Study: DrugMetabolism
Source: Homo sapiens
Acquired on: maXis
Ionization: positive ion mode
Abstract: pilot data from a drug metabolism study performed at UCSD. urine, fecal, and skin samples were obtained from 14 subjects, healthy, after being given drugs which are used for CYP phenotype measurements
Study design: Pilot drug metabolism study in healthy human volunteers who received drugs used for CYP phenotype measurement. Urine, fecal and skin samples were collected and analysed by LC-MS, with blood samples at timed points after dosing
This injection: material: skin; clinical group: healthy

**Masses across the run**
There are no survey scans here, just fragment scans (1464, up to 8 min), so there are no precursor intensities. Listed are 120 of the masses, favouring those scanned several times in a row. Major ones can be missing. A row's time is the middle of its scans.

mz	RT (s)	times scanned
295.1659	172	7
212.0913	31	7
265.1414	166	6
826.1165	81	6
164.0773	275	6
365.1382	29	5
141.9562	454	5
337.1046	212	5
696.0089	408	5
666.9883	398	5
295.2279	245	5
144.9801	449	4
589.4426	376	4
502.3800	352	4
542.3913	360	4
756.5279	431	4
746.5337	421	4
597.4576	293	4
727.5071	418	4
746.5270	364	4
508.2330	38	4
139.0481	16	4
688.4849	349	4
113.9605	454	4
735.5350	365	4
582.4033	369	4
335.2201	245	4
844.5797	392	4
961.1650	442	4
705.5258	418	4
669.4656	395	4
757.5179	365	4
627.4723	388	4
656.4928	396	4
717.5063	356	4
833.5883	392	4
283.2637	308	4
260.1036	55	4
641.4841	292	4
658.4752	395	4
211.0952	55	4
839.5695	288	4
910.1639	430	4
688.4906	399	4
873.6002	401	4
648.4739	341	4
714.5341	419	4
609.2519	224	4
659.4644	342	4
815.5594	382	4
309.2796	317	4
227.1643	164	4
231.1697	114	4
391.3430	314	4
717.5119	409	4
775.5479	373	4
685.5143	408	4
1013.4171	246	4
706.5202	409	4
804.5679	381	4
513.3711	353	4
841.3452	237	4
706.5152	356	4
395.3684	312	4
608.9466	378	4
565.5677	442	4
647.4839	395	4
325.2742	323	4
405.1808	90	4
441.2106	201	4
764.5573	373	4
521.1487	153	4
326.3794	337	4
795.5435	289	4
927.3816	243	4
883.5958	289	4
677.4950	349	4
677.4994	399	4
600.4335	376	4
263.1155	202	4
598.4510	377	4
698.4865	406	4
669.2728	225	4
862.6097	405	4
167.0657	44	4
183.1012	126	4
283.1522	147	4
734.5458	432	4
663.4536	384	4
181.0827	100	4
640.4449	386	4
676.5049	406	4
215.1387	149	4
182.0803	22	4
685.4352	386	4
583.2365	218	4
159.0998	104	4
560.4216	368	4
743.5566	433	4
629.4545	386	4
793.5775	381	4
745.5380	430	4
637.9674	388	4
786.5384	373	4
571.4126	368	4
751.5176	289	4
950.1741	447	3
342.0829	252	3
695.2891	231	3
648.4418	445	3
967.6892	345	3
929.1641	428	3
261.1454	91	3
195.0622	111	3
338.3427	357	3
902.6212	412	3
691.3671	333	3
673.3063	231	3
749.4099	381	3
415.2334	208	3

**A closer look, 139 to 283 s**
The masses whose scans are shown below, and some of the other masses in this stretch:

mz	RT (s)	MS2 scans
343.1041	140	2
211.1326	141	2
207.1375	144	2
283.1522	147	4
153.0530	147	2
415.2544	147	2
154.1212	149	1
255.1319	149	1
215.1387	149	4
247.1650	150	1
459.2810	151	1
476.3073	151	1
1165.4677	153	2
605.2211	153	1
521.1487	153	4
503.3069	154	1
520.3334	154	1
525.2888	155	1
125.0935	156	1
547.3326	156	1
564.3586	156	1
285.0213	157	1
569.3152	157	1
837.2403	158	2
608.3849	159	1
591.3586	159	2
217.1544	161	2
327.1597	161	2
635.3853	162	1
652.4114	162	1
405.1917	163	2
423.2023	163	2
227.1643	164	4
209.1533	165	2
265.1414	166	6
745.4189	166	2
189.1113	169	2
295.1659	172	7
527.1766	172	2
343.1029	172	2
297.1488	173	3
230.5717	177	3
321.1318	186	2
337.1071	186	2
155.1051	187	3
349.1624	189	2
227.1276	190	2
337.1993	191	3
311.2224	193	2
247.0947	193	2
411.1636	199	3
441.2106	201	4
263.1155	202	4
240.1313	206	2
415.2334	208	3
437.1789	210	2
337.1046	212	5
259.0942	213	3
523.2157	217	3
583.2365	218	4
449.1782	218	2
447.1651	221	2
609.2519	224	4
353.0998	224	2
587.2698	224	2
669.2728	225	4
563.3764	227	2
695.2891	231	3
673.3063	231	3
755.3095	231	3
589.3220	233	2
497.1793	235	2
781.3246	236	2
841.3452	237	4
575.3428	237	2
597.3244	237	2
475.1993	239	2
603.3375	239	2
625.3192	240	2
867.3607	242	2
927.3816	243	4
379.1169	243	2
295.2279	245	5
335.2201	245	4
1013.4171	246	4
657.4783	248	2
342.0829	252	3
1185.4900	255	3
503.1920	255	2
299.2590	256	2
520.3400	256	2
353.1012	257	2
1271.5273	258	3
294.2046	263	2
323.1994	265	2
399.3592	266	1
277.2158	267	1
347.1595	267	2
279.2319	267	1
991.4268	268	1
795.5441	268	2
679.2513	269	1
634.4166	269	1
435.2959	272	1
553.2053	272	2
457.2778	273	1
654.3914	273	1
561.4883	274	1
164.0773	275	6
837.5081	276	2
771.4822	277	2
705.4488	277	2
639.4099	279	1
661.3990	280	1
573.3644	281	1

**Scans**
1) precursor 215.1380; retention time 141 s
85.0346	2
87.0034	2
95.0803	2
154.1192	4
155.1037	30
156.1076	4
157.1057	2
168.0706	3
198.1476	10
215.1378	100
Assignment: Tentative composition C10H19N2O3+. A better scan would help confirm this.

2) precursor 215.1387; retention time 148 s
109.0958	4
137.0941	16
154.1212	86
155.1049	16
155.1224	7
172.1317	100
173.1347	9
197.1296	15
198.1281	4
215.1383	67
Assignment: Tentatively Dethiobiotin, CC1NC(=O)NC1CCCCCC(=O)O or a related isomer (C10H18N2O3, [M+H]+).
Assigned peaks: 137.0941 C9H13O+ (CH6N2O2 lost) | 154.1212 C9H16NO+ (CH3NO2 lost) | 155.1049 C9H15O2+ (CH4N2O lost) | 172.1317 C9H18NO2+ (HNCO lost) | 215.1383 C10H19N2O3+ precursor
Candidates for C10H18N2O3 [M+H]+, with the chance of each: Dethiobiotin, CC1NC(=O)NC1CCCCCC(=O)O (0.39) | 2-[1-[(carbamoylamino)methyl]cyclohexyl]acetic acid, NC(=O)NCC1(CC(=O)O)CCCCC1 (0.16) | none of these (0.45)

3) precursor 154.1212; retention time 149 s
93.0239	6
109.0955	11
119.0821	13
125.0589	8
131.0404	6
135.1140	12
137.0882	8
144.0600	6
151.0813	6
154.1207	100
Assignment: Ion formula C9H16NO+; adduct and structure open. May be an in-source fragment.

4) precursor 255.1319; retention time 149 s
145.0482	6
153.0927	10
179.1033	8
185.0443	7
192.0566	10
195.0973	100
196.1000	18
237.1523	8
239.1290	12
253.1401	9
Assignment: Tentative composition C12H19N2O4+. May be an in-source fragment. Some main peaks are unassigned, so the spectrum may be mixed.

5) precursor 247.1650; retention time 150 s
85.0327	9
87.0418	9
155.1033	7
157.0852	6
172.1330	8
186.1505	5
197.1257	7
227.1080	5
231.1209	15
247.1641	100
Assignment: Precursor loses C2H5NO2 to 172.1330.

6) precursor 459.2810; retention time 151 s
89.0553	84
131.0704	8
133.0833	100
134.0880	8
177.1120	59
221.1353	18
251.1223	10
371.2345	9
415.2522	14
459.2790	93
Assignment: Ion formula C20H43O11+; adduct and structure open. A better scan would help confirm this. Some main peaks are unassigned, so the spectrum may be mixed.

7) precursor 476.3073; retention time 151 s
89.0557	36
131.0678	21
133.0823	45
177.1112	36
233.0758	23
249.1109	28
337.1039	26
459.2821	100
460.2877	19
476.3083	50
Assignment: Likely decaethylene glycol, OCCOCCOCCOCCOCCOCCOCCOCCOCCOCCO (C20H42O11, [M+NH4]+).

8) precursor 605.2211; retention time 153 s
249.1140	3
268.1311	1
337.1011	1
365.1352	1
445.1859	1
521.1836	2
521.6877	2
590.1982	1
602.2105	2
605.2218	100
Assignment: Tentative composition C28H38NaO13+. A better scan would help confirm this.
Assigned peaks: 337.1011 C18H18NaO5+ | 365.1352 C20H22NaO5+ | 605.2218 C28H38NaO13+ precursor

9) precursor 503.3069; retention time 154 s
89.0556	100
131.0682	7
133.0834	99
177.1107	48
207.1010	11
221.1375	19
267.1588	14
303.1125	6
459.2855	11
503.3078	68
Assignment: Ion formula C22H47O12+; adduct and structure open. A better scan would help confirm this. Some main peaks are unassigned, so the spectrum may be mixed.

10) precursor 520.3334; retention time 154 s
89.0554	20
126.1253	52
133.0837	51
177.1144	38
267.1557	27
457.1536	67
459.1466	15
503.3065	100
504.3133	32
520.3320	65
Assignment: Tentative composition C22H50NO12+. Likely class: Organooxygen compounds.
Assigned peaks: 133.0837 C6H13O3+ | 267.1557 C15H23O4+ | 503.3065 C22H47O12+ (NH3 lost) | 520.3320 C22H50NO12+ precursor

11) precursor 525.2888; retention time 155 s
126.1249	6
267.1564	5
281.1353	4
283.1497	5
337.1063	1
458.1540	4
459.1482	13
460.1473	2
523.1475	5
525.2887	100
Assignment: Tentative composition C22H46NaO12+. Another ion of the same compound would help confirm this.

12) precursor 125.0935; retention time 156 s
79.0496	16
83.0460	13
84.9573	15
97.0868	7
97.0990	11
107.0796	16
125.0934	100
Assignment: Tentative composition C6H14NaO+. A better scan would help confirm this.

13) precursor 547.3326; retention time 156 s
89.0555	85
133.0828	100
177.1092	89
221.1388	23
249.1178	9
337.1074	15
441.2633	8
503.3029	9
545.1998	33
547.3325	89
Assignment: Ion formula C24H51O13+; adduct and structure open. A better scan would help confirm this. Some main peaks are unassigned, so the spectrum may be mixed.

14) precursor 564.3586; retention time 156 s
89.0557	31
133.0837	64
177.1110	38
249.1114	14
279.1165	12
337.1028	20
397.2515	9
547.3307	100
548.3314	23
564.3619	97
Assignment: Likely dodecaethylene glycol, OCCOCCOCCOCCOCCOCCOCCOCCOCCOCCOCCOCCO (C24H50O13, [M+NH4]+).
Assigned peaks: 133.0837 C6H13O3+ from *CCOCCOCCO | 177.1110 C8H17O4+ from *CCOCCOCCOCCO | 249.1114 C14H17O4+ | 547.3307 C24H51O13+ (NH3 lost) | 564.3619 C24H54NO13+ precursor
Candidates for C24H50O13 [M+NH4]+, with the chance of each: dodecaethylene glycol, OCCOCCOCCOCCOCCOCCOCCOCCOCCOCCOCCOCCO (0.85) | none of these (0.15)

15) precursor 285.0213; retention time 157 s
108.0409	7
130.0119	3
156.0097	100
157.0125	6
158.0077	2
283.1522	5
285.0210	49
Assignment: Likely Sulfachloropyridazine, Nc1ccc(S(=O)(=O)Nc2ccc(Cl)nn2)cc1 (C10H9ClN4O2S, [M+H]+). Likely class: Benzene and substituted derivatives.
Assigned peaks: 156.0097 C6H6NO2S+ from *S(=O)(=O)c1ccc(N)cc1 | 285.0210 C10H10ClN4O2S+ precursor
Candidates for C10H9ClN4O2S [M+H]+, with the chance of each: Sulfachloropyridazine, Nc1ccc(S(=O)(=O)Nc2ccc(Cl)nn2)cc1 (0.90) | Sulfaclozine, Nc1ccc(S(=O)(=O)Nc2cncc(Cl)n2)cc1 (0.04) | none of these (0.06)

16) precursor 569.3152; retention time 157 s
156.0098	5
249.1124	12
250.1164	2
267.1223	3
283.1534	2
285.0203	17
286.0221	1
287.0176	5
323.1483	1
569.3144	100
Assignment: Elutes with scan 14, and the two masses fit one molecule, C24H50O13, as [M+NH4]+ there and [M+Na]+ here. Likely dodecaethylene glycol, OCCOCCOCCOCCOCCOCCOCCOCCOCCOCCOCCOCCO (C24H50O13, [M+Na]+). Another ion of the same compound would help confirm this.
Assigned peaks: 249.1124 C14H17O4+ | 267.1223 C14H19O5+ | 283.1534 C15H23O5+ | 569.3144 C24H50NaO13+ precursor

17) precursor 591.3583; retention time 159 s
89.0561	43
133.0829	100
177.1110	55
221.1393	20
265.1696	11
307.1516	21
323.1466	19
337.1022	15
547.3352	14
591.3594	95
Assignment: Tentative composition C26H55O14+. A better scan would help confirm this.

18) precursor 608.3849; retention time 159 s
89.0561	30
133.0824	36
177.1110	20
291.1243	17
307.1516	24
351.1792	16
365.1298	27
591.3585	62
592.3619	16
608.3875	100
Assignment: Ion formula C26H58NO14+; adduct and structure open. A better scan would help confirm this.

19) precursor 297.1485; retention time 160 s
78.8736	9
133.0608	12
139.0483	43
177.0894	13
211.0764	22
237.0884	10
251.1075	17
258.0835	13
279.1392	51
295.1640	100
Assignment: Tentative composition C19H21O3+.

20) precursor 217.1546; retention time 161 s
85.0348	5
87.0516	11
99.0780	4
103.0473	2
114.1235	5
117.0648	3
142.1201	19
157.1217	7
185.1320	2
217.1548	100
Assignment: C10H21N2O3+; most likely C10H20N2O3 as [M+H]+. No structure assigned.

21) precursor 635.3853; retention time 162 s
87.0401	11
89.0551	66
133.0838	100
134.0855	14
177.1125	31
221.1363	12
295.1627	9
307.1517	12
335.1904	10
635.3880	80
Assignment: Likely HO-PEG14-OH, OCCOCCOCCOCCOCCOCCOCCOCCOCCOCCOCCOCCOCCOCCO (C28H58O15, [M+H]+).
Assigned peaks: 133.0838 C6H13O3+ from *CCOCCOCCO | 177.1125 C8H17O4+ from *CCOCCOCCOCCO | 221.1363 C10H21O5+ from *CCOCCOCCOCCOCCO | 307.1517 C17H23O5+ | 635.3880 C28H59O15+ precursor
Candidates for C28H58O15 [M+H]+, with the chance of each: HO-PEG14-OH, OCCOCCOCCOCCOCCOCCOCCOCCOCCOCCOCCOCCOCCOCCO (0.82) | none of these (0.18)

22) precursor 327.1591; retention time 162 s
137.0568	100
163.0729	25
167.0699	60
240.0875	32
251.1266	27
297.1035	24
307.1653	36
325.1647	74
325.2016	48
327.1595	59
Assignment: Ion formula C20H23O4+; adduct and structure open. A better scan would help confirm this. Some main peaks are unassigned, so the spectrum may be mixed.

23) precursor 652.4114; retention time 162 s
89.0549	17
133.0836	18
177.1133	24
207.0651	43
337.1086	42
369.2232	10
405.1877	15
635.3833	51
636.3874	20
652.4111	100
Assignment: Elutes with scan 21, and the two masses fit one molecule, C28H58O15, as [M+H]+ there and [M+NH4]+ here. So this ion is probably C28H62NO15+.
Assigned peaks: 133.0836 C6H13O3+ | 207.0651 C11H11O4+ | 635.3833 C28H59O15+ (NH3 lost) | 652.4111 C28H62NO15+ precursor

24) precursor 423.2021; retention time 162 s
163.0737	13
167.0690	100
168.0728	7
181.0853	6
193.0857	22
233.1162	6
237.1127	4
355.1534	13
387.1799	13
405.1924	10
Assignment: Tentatively 5,5'-Dimethoxysecoisolariciresinol, COc1cc(CC(CO)C(CO)Cc2cc(OC)c(O)c(OC)c2)cc(OC)c1O (C22H30O8, [M+H]+). Likely class: Dibenzylbutane lignans.
Assigned peaks: 163.0737 C10H11O2+ | 167.0690 C9H11O3+ | 181.0853 C10H13O3+ | 193.0857 C11H13O3+ | 233.1162 C14H17O3+ (C8H14O5 lost) | 237.1127 C13H17O4+ (C9H14O4 lost) | 355.1534 C21H23O5+ | 387.1799 C22H27O6+ (2 H2O lost) | 405.1924 C22H29O7+ (H2O lost)
Candidates for C22H30O8 [M+H]+, with the chance of each: 5,5'-Dimethoxysecoisolariciresinol, COc1cc(CC(CO)C(CO)Cc2cc(OC)c(O)c(OC)c2)cc(OC)c1O (0.58) | none of these (0.42)

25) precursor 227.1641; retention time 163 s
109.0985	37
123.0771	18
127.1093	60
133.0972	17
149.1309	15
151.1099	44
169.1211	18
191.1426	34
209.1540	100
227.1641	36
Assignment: C13H23O3+; most likely C13H22O3 as [M+H]+. No structure assigned. A better scan would help confirm this.
Assigned peaks: 149.1309 C11H17+ (C2H6O3 lost) | 151.1099 C10H15O+ (C3H8O2 lost) | 169.1211 C10H17O2+ (C3H6O lost) | 191.1426 C13H19O+ (2 H2O lost) | 209.1540 C13H21O2+ (H2O lost) | 227.1641 C13H23O3+ precursor

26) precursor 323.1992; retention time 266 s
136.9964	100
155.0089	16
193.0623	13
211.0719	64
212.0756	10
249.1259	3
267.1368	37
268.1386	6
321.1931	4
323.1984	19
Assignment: C15H32O5P+; most likely C15H31O5P as [M+H]+. No structure assigned. A better scan would help confirm this.
Assigned peaks: 155.0089 C3H8O5P+ (C12H24 lost) | 193.0623 C7H14O4P+ (C8H18O lost) | 211.0719 C7H16O5P+ (C8H16 lost) | 267.1368 C11H24O5P+ (C4H8 lost) | 323.1984 C15H32O5P+ precursor

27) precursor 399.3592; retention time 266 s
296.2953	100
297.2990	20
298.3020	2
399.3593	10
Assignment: [M+H]+ of C23H46N2O3; probably pendecamaine, CCCCCCCCCCCCCCCC(=O)NCCC[N+](C)(C)CC(=O)[O-] or a near isomer. Likely class: Carboxylic acids and derivatives.
Assigned peaks: 296.2953 C19H38NO+ (C4H9NO2 lost) | 399.3593 C23H47N2O3+ precursor

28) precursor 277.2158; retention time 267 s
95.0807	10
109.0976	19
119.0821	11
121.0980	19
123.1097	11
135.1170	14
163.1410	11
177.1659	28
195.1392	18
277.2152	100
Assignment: Tentative composition C18H29O2+. A better scan would help confirm this.

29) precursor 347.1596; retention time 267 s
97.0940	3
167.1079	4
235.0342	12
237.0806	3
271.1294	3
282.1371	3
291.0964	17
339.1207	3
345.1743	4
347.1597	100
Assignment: Tentative composition C14H29NaO6P+. A better scan would help confirm this.
Assigned peaks: 235.0342 C6H13NaO6P+ (C8H16 lost) | 271.1294 C10H24O6P+ (C4H5Na lost) | 291.0964 C10H21NaO6P+ (C4H8 lost) | 347.1597 C14H29NaO6P+ precursor

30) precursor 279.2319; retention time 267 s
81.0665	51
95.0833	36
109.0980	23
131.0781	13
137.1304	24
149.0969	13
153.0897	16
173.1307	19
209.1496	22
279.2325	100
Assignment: Ion formula C18H31O2+; adduct and structure open. Some main peaks are unassigned, so the spectrum may be mixed.

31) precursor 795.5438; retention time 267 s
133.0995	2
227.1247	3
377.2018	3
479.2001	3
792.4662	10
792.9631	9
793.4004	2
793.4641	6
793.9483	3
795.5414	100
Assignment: Tentative composition C39H80NaO14+. Another ion of the same compound would help confirm this.

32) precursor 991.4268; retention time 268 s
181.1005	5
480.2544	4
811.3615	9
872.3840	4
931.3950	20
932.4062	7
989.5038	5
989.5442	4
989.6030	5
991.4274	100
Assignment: Precursor loses C2H4O2 to 931.3950, C6H12O6 to 811.3615.

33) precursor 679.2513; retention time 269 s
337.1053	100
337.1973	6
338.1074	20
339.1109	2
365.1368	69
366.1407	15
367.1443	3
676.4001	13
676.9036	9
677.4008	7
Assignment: Formula candidates: C40H39O10+ 0.17.

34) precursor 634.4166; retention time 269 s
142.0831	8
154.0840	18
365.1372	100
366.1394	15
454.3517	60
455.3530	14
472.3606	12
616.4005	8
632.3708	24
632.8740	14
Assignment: Precursor loses C6H10O5 to 472.3606, C6H12O6 to 454.3517.

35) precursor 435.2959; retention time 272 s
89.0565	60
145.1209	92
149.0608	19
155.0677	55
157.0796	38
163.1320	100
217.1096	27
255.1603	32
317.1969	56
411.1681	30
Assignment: Ion formula C22H43O8+; adduct and structure open. A better scan would help confirm this.

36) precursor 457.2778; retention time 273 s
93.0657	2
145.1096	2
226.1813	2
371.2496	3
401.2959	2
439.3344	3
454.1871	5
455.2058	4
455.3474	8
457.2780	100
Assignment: Ion formula C22H42NaO8+; adduct and structure open. Another ion of the same compound would help confirm this.

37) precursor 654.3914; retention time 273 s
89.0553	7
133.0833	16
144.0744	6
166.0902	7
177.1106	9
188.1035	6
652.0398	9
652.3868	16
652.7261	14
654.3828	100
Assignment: Low-mass fragments fit 144.0744 C5H10N3O2+.

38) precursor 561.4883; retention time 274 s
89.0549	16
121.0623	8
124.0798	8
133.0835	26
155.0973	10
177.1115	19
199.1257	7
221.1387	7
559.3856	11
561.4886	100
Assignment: Tentative composition C36H65O4+. A better scan would help confirm this.

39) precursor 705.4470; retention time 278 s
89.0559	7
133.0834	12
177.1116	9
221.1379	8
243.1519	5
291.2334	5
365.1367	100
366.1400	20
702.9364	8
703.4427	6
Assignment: Tentative composition C36H65O13+.
Assigned peaks: 177.1116 C8H17O4+ | 221.1379 C10H21O5+ | 291.2334 C19H31O2+ | 365.1367 C22H21O5+
Candidates for C36H64O13 [M+H]+, with the chance of each: CC(C)(C)CC(C)(C)c1ccc(OCCOCCOCCOCCOCCOCCOCCOCCOCCOCCOCC(=O)O)cc1 (0.10) | CCCCCCCCCc1ccc(OCCOCCOCCOCCOCCOCCOCCOCCOCCOCCOC(=O)O)cc1 (in silico) (0.08) | none of these (0.82)

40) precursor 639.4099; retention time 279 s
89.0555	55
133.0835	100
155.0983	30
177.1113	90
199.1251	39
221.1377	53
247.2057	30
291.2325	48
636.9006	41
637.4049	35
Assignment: Not annotated.

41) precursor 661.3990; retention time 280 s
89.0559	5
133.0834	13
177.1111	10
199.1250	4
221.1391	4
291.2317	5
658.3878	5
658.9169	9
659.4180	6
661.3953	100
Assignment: Tentative composition C30H61O15+.

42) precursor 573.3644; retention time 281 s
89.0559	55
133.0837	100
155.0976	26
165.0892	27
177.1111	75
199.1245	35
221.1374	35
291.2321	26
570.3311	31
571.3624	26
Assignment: Tentative composition C30H53O10+. A better scan would help confirm this.

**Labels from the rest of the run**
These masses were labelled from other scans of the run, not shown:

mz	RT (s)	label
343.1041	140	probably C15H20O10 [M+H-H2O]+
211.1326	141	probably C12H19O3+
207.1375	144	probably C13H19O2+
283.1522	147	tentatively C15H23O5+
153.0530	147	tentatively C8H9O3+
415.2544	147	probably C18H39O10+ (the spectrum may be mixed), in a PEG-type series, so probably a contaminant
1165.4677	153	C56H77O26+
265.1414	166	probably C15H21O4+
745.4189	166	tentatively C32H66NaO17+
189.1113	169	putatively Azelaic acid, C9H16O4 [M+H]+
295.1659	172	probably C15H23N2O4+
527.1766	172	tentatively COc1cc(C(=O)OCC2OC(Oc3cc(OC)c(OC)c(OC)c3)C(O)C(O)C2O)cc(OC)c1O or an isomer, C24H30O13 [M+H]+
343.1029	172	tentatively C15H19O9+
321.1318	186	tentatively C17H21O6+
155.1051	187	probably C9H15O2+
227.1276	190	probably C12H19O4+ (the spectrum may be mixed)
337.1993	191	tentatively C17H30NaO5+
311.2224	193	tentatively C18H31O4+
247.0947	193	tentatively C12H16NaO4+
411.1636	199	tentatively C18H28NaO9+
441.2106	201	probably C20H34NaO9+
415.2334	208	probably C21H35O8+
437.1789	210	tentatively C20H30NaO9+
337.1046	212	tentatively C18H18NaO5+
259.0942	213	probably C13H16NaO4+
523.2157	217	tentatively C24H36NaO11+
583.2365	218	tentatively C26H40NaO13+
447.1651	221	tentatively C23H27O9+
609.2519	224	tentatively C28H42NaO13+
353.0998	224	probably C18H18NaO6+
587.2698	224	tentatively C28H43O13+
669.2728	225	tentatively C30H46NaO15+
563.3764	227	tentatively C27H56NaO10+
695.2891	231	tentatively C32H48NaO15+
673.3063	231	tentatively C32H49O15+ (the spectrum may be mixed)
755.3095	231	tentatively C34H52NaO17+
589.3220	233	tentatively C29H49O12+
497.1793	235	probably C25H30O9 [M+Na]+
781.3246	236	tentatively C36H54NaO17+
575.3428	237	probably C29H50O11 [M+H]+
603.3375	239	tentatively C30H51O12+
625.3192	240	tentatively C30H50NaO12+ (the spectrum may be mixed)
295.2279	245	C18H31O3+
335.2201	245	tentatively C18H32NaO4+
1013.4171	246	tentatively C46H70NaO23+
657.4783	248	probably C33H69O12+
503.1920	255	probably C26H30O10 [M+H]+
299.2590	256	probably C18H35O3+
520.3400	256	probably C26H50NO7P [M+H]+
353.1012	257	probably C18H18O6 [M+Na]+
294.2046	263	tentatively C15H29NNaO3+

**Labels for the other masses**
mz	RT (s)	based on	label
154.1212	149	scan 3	probably C9H16NO+
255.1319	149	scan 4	tentatively C12H19N2O4+ (the spectrum may be mixed)
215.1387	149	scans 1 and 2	tentatively Dethiobiotin or an isomer, C10H18N2O3 [M+H]+
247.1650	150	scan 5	no label
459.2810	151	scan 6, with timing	probably [M+H]+ of the molecule that gives 476.3073 (likely decaethylene glycol), usually a lab contaminant
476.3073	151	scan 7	likely decaethylene glycol, C20H42O11 [M+NH4]+, usually a lab contaminant
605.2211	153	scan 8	tentatively C28H38NaO13+
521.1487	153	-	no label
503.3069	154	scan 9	probably C22H47O12+ (the spectrum may be mixed), in a PEG-type series, so probably a contaminant
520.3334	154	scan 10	tentatively C22H50NO12+, in a PEG-type series, so probably a contaminant
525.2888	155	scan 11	tentatively C22H46NaO12+
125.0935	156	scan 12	tentatively C6H14NaO+
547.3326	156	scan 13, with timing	probably [M+H]+ of the molecule that gives 564.3586 (likely dodecaethylene glycol), usually a lab contaminant
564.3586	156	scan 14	likely dodecaethylene glycol, C24H50O13 [M+NH4]+, usually a lab contaminant
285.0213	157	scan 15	likely Sulfachloropyridazine, C10H9ClN4O2S [M+H]+, often an added standard
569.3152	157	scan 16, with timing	probably [M+Na]+ of the molecule that gives 564.3586 (likely dodecaethylene glycol), usually a lab contaminant
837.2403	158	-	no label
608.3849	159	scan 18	probably C26H58NO14+, in a PEG-type series, so probably a contaminant
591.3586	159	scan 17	tentatively C26H55O14+, in a PEG-type series, so probably a contaminant
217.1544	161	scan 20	probably C10H20N2O3 [M+H]+
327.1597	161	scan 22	probably C20H23O4+ (the spectrum may be mixed)
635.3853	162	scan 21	likely HO-PEG14-OH, C28H58O15 [M+H]+, usually a lab contaminant
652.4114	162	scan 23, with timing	probably [M+NH4]+ of the molecule that gives 635.3853 (likely HO-PEG14-OH), usually a lab contaminant
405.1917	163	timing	probably [M+H-H2O]+ of the molecule that gives 423.2023 (tentatively 5,5'-Dimethoxysecoisolariciresinol)
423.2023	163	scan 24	tentatively 5,5'-Dimethoxysecoisolariciresinol, C22H30O8 [M+H]+
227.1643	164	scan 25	probably C13H22O3 [M+H]+
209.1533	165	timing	probably [M+H-H2O]+ of the molecule that gives 227.1643 (C13H22O3)
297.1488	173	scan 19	tentatively C19H21O3+
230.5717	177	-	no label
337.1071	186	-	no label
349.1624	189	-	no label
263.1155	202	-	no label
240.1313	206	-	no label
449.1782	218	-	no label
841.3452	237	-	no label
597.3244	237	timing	probably [M+Na]+ of the molecule that gives 575.3428 (C29H50O11)
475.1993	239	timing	probably [M+H]+ of the molecule that gives 497.1793 (C25H30O9)
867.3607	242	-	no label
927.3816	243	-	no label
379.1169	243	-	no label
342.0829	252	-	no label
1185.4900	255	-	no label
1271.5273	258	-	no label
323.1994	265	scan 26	probably C15H31O5P [M+H]+
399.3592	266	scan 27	likely pendecamaine or an isomer, C23H46N2O3 [M+H]+, usually a lab contaminant
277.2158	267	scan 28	tentatively C18H29O2+
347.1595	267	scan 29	tentatively C14H29NaO6P+
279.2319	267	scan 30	probably C18H31O2+ (the spectrum may be mixed)
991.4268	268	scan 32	no label
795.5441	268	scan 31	tentatively C39H80NaO14+
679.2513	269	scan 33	no label
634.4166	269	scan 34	no label
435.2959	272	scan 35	probably C22H43O8+
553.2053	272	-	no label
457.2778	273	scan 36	probably C22H42NaO8+
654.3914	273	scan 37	no label
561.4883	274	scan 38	tentatively C36H65O4+
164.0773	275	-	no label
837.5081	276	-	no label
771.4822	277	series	likely a PEG-type polymer or detergent, in a series 44.026 Da apart in neutral mass
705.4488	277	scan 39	tentatively C36H65O13+, in a PEG-type series, so probably a contaminant
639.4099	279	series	likely a PEG-type polymer or detergent, in a series 44.026 Da apart in neutral mass
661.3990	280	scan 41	tentatively C30H61O15+
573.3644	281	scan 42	tentatively C30H53O10+, in a PEG-type series, so probably a contaminant

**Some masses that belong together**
- At 151 s, 2 masses probably come from one molecule, likely decaethylene glycol (C20H42O11), usually a lab contaminant: 476.3073 [M+NH4]+ and 459.2810 [M+H]+.
- At 156 s, 3 masses probably come from one molecule, likely dodecaethylene glycol (C24H50O13), usually a lab contaminant: 564.3586 [M+NH4]+, 547.3326 [M+H]+ and 569.3152 [M+Na]+.
- At 162 s, 2 masses probably come from one molecule, likely HO-PEG14-OH (C28H58O15), usually a lab contaminant: 635.3853 [M+H]+ and 652.4114 [M+NH4]+.
- At 163 s, 2 masses probably come from one molecule, tentatively 5,5'-Dimethoxysecoisolariciresinol (C22H30O8): 423.2023 [M+H]+ and 405.1917 [M+H-H2O]+.
- At 164 s, 2 masses probably come from one molecule, C13H22O3: 227.1643 [M+H]+ and 209.1533 [M+H-H2O]+.
- At 235 s, 2 masses probably come from one molecule, C25H30O9: 497.1793 [M+Na]+ and 475.1993 [M+H]+.
- At 237 s, 2 masses probably come from one molecule, C29H50O11: 575.3428 [M+H]+ and 597.3244 [M+Na]+.